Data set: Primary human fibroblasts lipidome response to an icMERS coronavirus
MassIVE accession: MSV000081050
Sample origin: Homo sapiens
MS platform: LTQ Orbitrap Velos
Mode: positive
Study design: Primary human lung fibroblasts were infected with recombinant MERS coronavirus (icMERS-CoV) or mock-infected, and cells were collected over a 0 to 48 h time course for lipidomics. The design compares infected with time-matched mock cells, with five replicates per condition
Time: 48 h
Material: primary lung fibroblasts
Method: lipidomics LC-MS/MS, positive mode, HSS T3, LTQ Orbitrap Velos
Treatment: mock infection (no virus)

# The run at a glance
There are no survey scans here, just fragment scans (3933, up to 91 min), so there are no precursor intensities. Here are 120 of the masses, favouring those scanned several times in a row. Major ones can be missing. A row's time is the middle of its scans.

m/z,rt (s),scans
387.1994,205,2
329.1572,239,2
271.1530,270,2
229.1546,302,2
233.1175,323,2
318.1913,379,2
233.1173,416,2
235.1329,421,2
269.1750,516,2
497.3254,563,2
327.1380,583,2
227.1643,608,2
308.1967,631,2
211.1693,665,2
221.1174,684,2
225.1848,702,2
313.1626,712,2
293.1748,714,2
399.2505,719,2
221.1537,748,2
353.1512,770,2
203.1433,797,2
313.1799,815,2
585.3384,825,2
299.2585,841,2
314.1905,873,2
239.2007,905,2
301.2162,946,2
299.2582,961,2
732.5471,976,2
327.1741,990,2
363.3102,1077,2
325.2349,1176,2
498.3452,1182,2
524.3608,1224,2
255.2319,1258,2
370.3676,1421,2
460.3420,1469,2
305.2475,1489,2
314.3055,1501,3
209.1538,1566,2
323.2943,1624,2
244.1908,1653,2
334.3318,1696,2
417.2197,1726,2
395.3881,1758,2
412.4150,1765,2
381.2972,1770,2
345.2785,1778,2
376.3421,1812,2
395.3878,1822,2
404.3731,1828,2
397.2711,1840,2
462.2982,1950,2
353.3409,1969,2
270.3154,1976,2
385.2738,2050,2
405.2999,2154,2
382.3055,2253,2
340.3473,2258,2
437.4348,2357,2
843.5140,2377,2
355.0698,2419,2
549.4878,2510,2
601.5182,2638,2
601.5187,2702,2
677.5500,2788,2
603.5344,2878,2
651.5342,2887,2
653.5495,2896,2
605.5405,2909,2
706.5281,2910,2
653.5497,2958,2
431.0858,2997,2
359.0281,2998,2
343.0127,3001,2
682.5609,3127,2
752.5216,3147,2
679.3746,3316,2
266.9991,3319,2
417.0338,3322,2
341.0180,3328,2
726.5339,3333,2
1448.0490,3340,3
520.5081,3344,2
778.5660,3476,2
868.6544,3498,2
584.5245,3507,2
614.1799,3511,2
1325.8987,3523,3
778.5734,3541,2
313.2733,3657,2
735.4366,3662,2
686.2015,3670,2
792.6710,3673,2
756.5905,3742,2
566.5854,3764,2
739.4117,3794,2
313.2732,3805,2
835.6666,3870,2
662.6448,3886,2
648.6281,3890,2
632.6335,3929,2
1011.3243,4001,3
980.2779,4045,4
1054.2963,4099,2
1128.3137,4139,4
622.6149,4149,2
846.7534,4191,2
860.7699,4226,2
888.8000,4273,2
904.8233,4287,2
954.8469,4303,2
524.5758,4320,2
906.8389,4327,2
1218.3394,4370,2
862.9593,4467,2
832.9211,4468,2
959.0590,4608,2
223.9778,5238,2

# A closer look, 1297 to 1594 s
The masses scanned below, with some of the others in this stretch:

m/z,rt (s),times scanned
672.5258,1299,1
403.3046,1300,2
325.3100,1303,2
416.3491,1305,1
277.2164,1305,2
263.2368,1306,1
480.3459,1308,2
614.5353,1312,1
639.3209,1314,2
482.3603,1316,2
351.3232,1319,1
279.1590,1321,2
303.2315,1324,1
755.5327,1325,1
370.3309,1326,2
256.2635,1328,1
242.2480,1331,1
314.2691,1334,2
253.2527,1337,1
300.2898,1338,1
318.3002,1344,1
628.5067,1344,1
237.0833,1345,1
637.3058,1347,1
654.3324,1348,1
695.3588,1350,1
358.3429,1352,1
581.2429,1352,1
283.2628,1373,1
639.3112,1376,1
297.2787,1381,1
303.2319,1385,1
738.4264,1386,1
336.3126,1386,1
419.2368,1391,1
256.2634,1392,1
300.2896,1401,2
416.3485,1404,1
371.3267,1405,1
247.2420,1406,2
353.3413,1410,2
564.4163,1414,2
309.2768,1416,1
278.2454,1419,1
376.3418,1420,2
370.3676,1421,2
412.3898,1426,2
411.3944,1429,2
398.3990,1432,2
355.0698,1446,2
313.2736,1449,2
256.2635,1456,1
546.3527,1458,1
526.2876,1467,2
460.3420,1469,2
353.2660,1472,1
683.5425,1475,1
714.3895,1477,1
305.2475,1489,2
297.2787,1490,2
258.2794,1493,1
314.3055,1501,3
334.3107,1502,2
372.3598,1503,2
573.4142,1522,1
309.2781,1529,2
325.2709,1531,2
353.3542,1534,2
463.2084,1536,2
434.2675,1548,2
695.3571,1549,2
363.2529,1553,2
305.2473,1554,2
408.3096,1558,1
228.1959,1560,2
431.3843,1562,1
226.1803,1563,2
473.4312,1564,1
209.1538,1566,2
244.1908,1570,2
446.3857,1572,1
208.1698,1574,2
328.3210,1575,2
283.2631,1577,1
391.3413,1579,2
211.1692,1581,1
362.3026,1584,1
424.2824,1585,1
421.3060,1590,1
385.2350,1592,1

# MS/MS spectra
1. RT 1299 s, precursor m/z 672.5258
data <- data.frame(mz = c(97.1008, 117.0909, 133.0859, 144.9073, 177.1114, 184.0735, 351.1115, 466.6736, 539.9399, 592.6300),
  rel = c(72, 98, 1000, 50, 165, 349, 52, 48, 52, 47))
Small ions: 133.0859 C6H13O3+, 117.0909 C6H13O2+, 97.1008 C7H13+. No confident formula. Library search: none.

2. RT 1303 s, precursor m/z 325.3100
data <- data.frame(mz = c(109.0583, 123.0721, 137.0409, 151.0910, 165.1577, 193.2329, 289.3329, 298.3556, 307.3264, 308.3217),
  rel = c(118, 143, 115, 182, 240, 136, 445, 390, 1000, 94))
Composition C21H41O2+; not identified further. A better scan would help confirm this. Some main peaks are unassigned, so the spectrum may be mixed.

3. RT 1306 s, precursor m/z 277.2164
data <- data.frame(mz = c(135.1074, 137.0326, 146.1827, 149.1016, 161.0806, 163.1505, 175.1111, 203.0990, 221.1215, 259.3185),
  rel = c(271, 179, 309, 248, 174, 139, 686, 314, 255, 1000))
Composition C18H29O2+; not identified further. A better scan would help confirm this. Some main peaks are unassigned, so the spectrum may be mixed.

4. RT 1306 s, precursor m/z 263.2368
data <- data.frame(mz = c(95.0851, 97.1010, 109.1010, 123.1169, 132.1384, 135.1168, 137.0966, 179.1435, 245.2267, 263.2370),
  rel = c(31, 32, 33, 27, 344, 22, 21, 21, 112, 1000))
Composition C18H31O+; not identified further.

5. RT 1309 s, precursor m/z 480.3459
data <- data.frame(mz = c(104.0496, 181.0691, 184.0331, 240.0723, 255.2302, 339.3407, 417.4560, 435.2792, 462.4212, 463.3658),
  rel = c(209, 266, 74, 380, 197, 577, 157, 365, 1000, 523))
Composition C24H51NO6P+; not identified further. A better scan would help confirm this.

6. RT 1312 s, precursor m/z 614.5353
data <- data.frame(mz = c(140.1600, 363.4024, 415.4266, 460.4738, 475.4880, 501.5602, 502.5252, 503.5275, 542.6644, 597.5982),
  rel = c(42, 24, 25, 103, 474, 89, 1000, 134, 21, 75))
Ion formula probably C36H72NO6+. A better scan would help confirm this. Some main peaks are unassigned, so the spectrum may be mixed.

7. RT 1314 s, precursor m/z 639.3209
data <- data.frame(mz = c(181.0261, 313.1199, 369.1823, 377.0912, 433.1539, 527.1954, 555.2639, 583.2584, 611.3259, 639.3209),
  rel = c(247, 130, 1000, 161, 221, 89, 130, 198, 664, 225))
Losses from the precursor: CO to 611.3259, C4H8 to 583.2584. Candidate ion formulas, none certain: C33H53O8P2+, score 0.56. If right, neutral C33H52O8P2, [M+H]+. If C33H53O8P2+: assigned ions: 611.3259 C32H53O7P2+, 583.2584 C29H45O8P2+, 555.2639 C28H45O7P2+, 527.1954 C25H37O8P2+, 433.1539 C19H31O7P2+, 377.0912 C15H23O7P2+, 369.1823 C19H30O5P+, 313.1199 C15H22O5P+, 181.0261 C5H10O5P+. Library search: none.

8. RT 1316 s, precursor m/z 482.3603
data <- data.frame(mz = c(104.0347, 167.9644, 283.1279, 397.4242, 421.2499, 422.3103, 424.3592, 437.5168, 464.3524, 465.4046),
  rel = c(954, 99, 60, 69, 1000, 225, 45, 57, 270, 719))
Composition C24H53NO6P+; not identified further. A better scan would help confirm this. Some main peaks are unassigned, so the spectrum may be mixed.

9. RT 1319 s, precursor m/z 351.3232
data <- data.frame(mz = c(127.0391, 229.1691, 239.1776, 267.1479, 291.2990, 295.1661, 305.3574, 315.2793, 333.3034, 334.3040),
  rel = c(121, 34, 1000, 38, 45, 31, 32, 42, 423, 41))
Ion formula probably C19H39N6+. A better scan would help confirm this. Some main peaks are unassigned, so the spectrum may be mixed.

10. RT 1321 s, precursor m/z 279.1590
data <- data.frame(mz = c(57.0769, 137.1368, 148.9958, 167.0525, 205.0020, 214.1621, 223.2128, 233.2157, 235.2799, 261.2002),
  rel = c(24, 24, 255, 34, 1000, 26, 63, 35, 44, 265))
Composition C16H23O4+; not identified further. A better scan would help confirm this. Some main peaks are unassigned, so the spectrum may be mixed.

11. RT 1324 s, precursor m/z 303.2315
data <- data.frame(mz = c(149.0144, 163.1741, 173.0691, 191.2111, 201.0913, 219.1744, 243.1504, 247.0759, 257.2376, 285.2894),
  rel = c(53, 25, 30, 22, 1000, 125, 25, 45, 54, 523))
Composition C20H31O2+; not identified further. A better scan would help confirm this. Some main peaks are unassigned, so the spectrum may be mixed.

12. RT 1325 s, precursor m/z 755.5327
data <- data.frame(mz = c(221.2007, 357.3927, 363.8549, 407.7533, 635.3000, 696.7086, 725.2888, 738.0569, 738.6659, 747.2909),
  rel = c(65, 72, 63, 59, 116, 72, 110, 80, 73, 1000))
Ion formula probably C41H76N2O8P+. Some main peaks are unassigned, so the spectrum may be mixed.

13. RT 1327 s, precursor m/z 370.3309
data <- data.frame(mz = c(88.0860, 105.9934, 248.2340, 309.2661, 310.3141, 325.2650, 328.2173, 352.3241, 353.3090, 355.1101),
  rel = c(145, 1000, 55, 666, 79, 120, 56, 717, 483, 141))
Ion formula probably C22H44NO3+.

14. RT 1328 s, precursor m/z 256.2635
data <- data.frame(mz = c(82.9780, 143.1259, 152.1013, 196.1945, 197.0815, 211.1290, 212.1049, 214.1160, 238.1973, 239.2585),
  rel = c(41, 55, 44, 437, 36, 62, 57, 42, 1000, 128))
Ion formula probably C16H34NO+. Some main peaks are unassigned, so the spectrum may be mixed.

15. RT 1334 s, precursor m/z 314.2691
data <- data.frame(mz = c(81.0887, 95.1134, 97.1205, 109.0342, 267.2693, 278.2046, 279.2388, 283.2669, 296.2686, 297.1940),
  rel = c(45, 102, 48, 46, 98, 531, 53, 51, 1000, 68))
Ion formula probably C18H36NO3+. Some main peaks are unassigned, so the spectrum may be mixed.

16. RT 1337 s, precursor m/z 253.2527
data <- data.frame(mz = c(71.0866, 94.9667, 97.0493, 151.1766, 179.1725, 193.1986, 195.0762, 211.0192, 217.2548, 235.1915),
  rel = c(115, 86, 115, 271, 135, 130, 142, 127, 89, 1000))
Composition C17H33O+; not identified further. A better scan would help confirm this. Some main peaks are unassigned, so the spectrum may be mixed.

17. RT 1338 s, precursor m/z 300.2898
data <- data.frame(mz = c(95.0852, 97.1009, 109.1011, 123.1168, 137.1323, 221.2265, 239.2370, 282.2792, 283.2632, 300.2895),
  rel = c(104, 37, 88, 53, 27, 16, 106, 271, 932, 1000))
[M+H]+ of C18H37NO2; probably Palmitoylethanolamide, CCCCCCCCCCCCCCCC(=O)NCCO or a near isomer.
Peaks: 95.0852 = C7H11+; 97.1009 = C7H13+; 109.1011 = C8H13+; 123.1168 = C9H15+; 239.2370 = C16H31O+ (C2H7NO lost); 282.2792 = C18H36NO+ (H2O lost); 283.2632 = C18H35O2+ (NH3 lost); 300.2895 = C18H38NO2+ (precursor)

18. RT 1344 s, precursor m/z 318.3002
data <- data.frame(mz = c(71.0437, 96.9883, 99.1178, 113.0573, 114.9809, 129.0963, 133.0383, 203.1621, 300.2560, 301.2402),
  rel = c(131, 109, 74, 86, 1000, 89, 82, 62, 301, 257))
Ion formula probably C18H40NO3+. Some main peaks are unassigned, so the spectrum may be mixed.

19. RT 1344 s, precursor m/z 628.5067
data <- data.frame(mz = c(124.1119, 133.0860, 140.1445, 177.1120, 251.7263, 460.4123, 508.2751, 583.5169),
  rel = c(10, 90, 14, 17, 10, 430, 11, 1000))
Small ions: 133.0860 C6H13O3+. Candidate ion formulas, none certain: C36H71NO5P+, score 0.15. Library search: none.

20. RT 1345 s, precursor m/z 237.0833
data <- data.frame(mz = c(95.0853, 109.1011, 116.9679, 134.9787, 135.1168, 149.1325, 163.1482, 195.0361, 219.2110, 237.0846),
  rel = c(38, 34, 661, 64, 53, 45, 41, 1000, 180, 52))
Likely inorganic or metal-containing ion.

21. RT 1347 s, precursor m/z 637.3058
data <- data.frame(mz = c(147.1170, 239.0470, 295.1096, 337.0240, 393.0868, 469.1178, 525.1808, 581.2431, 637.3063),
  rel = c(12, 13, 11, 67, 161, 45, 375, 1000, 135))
Losses from the precursor: C4H8 to 581.2431. Candidate ion formulas, none certain: C29H49O15+, score 0.88. If right, neutral C29H48O15, [M+H]+. If C29H49O15+: peaks explained: 581.2431 C25H41O15+, 525.1808 C21H33O15+, 469.1178 C17H25O15+, 393.0868 C11H21O15+. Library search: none.

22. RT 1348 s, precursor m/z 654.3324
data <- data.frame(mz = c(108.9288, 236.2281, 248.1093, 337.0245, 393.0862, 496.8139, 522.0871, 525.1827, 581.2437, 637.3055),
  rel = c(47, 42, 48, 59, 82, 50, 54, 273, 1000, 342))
Ion formula probably C33H54NO8P2+.
Ranked candidates for C33H50O8P2 [M+NH4]+: CC(C)(C)c1ccc(OP2(=O)OCC3(CO2)COP(=O)(Oc2ccc(C(C)(C)C)cc2C(C)(C)C)OC3)c(C(C)(C)C)c1: 0.25; not listed: 0.75
Peaks: 393.0862 = C15H23O8P2+; 581.2437 = C29H43O8P2+ (C4H11N lost); 637.3055 = C33H51O8P2+ (NH3 lost)

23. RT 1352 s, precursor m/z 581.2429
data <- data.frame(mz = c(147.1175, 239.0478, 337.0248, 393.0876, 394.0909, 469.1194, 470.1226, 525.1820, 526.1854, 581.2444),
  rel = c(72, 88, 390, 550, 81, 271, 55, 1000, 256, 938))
Losses from the precursor: C4H8 to 525.1820. Small ions: 147.1175 C11H15+. No confident formula. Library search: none.

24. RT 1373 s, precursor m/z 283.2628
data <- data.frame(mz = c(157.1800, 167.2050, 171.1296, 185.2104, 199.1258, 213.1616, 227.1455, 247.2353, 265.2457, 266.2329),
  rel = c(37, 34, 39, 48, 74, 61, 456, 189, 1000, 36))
Ion formula probably C18H35O2+. Some main peaks are unassigned, so the spectrum may be mixed.

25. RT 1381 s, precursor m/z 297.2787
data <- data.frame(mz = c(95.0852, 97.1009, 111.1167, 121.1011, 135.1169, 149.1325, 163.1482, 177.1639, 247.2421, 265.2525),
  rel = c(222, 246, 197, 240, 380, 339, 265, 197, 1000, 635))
C19H37O2+; most likely C19H36O2 as [M+H]+. No structure assigned. Class: Fatty Acyls.
Peaks: 95.0852 = C7H11+; 97.1009 = C7H13+; 111.1167 = C8H15+ (C11H22O2 lost); 121.1011 = C9H13+; 135.1169 = C10H15+; 149.1325 = C11H17+; 163.1482 = C12H19+; 247.2421 = C18H31+; 265.2525 = C18H33O+ (CH4O lost)

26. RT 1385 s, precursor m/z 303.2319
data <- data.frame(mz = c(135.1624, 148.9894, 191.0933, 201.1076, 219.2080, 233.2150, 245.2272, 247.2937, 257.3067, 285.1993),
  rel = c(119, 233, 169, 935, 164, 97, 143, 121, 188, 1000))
Composition C20H31O2+; not identified further. A better scan would help confirm this. Some main peaks are unassigned, so the spectrum may be mixed.

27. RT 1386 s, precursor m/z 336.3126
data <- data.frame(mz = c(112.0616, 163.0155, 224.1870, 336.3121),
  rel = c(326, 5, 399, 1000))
Tentatively CC(C)(C)CC(C)(C)Nc1ncnc(NC(C)(C)CC(C)(C)C)n1 (C19H37N5, [M+H]+). Class: Triazines.
Ranked candidates for C19H37N5 [M+H]+: CC(C)(C)CC(C)(C)Nc1ncnc(NC(C)(C)CC(C)(C)C)n1: 0.51; 2-N,4-N-bis(2-ethylhexyl)-1,3,5-triazine-2,4-diamine, CCCCC(CC)CNc1ncnc(NCC(CC)CCCC)n1: 0.06; CCC(C)(C)C(C)(C)Nc1ncnc(NC(C)(C)C(C)(C)CC)n1: 0.03; not listed: 0.40
Peaks: 224.1870 = C11H22N5+ (C8H16 lost); 336.3121 = C19H38N5+ (precursor)

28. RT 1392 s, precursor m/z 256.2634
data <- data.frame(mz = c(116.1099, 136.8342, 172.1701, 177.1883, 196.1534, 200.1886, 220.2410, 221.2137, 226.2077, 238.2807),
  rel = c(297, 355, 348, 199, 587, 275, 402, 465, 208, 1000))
Ion formula probably C16H34NO+. Some main peaks are unassigned, so the spectrum may be mixed.

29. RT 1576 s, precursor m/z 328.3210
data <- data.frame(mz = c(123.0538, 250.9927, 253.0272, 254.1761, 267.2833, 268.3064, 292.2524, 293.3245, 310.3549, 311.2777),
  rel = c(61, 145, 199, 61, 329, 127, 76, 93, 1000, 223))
Ion formula probably C20H42NO2+. Some main peaks are unassigned, so the spectrum may be mixed.

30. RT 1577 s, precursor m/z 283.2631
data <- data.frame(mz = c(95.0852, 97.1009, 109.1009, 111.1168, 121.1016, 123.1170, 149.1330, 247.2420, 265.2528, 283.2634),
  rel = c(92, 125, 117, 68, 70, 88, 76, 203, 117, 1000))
C18H35O2+; most likely C18H34O2 as [M+H]+. No structure assigned.
Peaks: 95.0852 = C7H11+ (C11H24O2 lost); 97.1009 = C7H13+ (C11H22O2 lost); 109.1009 = C8H13+ (C10H22O2 lost); 111.1168 = C8H15+ (C10H20O2 lost); 121.1016 = C9H13+; 123.1170 = C9H15+ (C9H20O2 lost); 149.1330 = C11H17+; 247.2420 = C18H31+ (2 H2O lost); 265.2528 = C18H33O+ (H2O lost); 283.2634 = C18H35O2+ (precursor)

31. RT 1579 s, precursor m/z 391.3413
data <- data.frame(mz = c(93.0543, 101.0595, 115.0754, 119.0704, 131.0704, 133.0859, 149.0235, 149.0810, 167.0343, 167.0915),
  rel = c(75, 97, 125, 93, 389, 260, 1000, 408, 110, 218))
C22H47O5+; most likely C22H46O5 as [M+H]+. No structure assigned.
Ranked candidates for C22H46O5 [M+H]+: CC(C)CCCC(C)CCCC(C)CCCOCC(O)COCC(O)CO: 0.28; 3-(3-hexadecoxy-2-hydroxypropoxy)propane-1,2-diol, CCCCCCCCCCCCCCCCOCC(O)COCC(O)CO: 0.13; CCCCC(CC)COCC(O)COCC(O)COCC(CC)CCCC: 0.07; not listed: 0.52
Peaks: 93.0543 = C3H9O3+; 101.0595 = C5H9O2+; 115.0754 = C6H11O2+; 119.0704 = C5H11O3+; 131.0704 = C6H11O3+; 149.0810 = C6H13O4+; 167.0915 = C6H15O5+

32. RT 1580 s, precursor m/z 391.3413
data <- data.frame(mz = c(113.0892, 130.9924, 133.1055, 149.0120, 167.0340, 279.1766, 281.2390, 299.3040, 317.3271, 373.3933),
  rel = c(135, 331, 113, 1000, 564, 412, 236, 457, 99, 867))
Composition C22H47O5+; not identified further. A better scan would help confirm this. Some main peaks are unassigned, so the spectrum may be mixed.

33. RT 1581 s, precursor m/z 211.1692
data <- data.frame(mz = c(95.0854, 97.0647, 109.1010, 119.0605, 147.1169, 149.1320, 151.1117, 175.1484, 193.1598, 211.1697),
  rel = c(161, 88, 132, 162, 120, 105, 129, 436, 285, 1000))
C13H23O2+; most likely C13H22O2 as [M+H]+. No structure assigned.
Peaks: 95.0854 = C7H11+ (C6H12O2 lost); 97.0647 = C6H9O+ (C7H14O lost); 109.1010 = C8H13+ (C5H10O2 lost); 147.1169 = C11H15+; 149.1320 = C11H17+ (C2H6O2 lost); 151.1117 = C10H15O+ (C3H8O lost); 175.1484 = C13H19+ (2 H2O lost); 211.1697 = C13H23O2+ (precursor)

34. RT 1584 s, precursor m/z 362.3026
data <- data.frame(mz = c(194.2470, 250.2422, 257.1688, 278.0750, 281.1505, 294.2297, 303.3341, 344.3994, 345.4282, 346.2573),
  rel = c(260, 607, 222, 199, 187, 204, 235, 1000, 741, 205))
Ion formula probably C21H41NNaO2+. Another ion of the same compound would help confirm this.

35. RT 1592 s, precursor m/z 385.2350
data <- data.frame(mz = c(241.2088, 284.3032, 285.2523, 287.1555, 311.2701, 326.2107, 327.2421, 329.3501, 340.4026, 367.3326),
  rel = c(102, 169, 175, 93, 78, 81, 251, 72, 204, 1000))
Ion formula probably C22H34NaO4+. A better scan would help confirm this.

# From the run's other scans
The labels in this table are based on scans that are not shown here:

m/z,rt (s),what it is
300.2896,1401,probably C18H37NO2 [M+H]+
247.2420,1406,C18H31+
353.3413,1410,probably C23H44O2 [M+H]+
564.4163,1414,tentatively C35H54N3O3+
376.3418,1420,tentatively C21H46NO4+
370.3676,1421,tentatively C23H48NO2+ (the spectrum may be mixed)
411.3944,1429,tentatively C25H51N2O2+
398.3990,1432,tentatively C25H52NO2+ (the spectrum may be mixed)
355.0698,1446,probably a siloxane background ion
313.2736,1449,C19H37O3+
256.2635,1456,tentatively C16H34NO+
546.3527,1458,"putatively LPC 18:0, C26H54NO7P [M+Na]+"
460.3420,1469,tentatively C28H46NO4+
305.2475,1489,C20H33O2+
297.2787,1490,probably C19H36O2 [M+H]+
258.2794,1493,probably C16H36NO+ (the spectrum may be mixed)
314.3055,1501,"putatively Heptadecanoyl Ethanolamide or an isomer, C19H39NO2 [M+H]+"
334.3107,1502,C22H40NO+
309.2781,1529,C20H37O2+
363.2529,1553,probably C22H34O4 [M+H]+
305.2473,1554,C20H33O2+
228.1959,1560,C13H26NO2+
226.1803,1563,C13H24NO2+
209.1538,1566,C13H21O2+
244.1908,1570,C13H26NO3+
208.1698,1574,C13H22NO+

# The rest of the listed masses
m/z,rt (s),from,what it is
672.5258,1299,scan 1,no label
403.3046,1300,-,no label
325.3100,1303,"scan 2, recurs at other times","probably C21H41O2+ (the spectrum may be mixed) (perhaps background, or a peak's tail)"
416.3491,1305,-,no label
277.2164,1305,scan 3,probably C18H29O2+ (the spectrum may be mixed)
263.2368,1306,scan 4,probably C18H31O+
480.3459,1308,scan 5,probably C24H51NO6P+
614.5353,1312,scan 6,tentatively C36H72NO6+ (the spectrum may be mixed)
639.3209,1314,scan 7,no label
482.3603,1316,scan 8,probably C24H53NO6P+ (the spectrum may be mixed)
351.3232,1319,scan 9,tentatively C19H39N6+ (the spectrum may be mixed)
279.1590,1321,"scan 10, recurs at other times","probably C16H23O4+ (the spectrum may be mixed) (perhaps background, or a peak's tail)"
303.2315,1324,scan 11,probably C20H31O2+ (the spectrum may be mixed)
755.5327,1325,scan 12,tentatively C41H76N2O8P+ (the spectrum may be mixed)
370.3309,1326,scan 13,tentatively C22H44NO3+
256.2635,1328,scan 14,tentatively C16H34NO+ (the spectrum may be mixed)
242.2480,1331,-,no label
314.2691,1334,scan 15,tentatively C18H36NO3+ (the spectrum may be mixed)
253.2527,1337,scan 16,probably C17H33O+ (the spectrum may be mixed)
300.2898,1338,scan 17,"likely Palmitoylethanolamide or an isomer, C18H37NO2 [M+H]+"
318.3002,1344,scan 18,tentatively C18H40NO3+ (the spectrum may be mixed)
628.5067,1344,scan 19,no label
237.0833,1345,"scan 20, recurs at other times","probably an inorganic or metal-containing ion (perhaps background, or a peak's tail)"
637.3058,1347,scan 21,no label
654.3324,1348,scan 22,tentatively C33H54NO8P2+
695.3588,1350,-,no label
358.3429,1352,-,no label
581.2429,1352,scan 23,no label
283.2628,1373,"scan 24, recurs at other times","tentatively C18H35O2+ (the spectrum may be mixed) (perhaps background, or a peak's tail)"
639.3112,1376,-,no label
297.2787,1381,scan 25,probably C19H36O2 [M+H]+
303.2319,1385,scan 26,probably C20H31O2+ (the spectrum may be mixed)
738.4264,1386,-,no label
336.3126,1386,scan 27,"tentatively CC(C)(C)CC(C)(C)Nc1ncnc(NC(C)(C)CC(C)(C)C)n1, C19H37N5 [M+H]+, usually a lab contaminant"
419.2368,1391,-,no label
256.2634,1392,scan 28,tentatively C16H34NO+ (the spectrum may be mixed)
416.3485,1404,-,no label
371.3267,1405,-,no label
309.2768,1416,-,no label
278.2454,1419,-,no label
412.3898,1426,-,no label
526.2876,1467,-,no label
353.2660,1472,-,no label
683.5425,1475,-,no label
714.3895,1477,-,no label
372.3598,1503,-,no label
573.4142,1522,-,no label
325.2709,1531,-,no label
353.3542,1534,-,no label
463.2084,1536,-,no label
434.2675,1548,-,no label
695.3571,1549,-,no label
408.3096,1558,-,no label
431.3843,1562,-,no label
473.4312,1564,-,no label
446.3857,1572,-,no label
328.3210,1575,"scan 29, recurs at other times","tentatively C20H42NO2+ (the spectrum may be mixed) (perhaps background, or a peak's tail)"
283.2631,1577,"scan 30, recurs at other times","probably C18H34O2 [M+H]+ (perhaps background, or a peak's tail)"
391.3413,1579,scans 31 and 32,probably C22H46O5 [M+H]+
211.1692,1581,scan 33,probably C13H22O2 [M+H]+
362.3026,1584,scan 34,tentatively C21H41NNaO2+
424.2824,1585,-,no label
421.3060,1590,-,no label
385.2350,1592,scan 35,tentatively C22H34NaO4+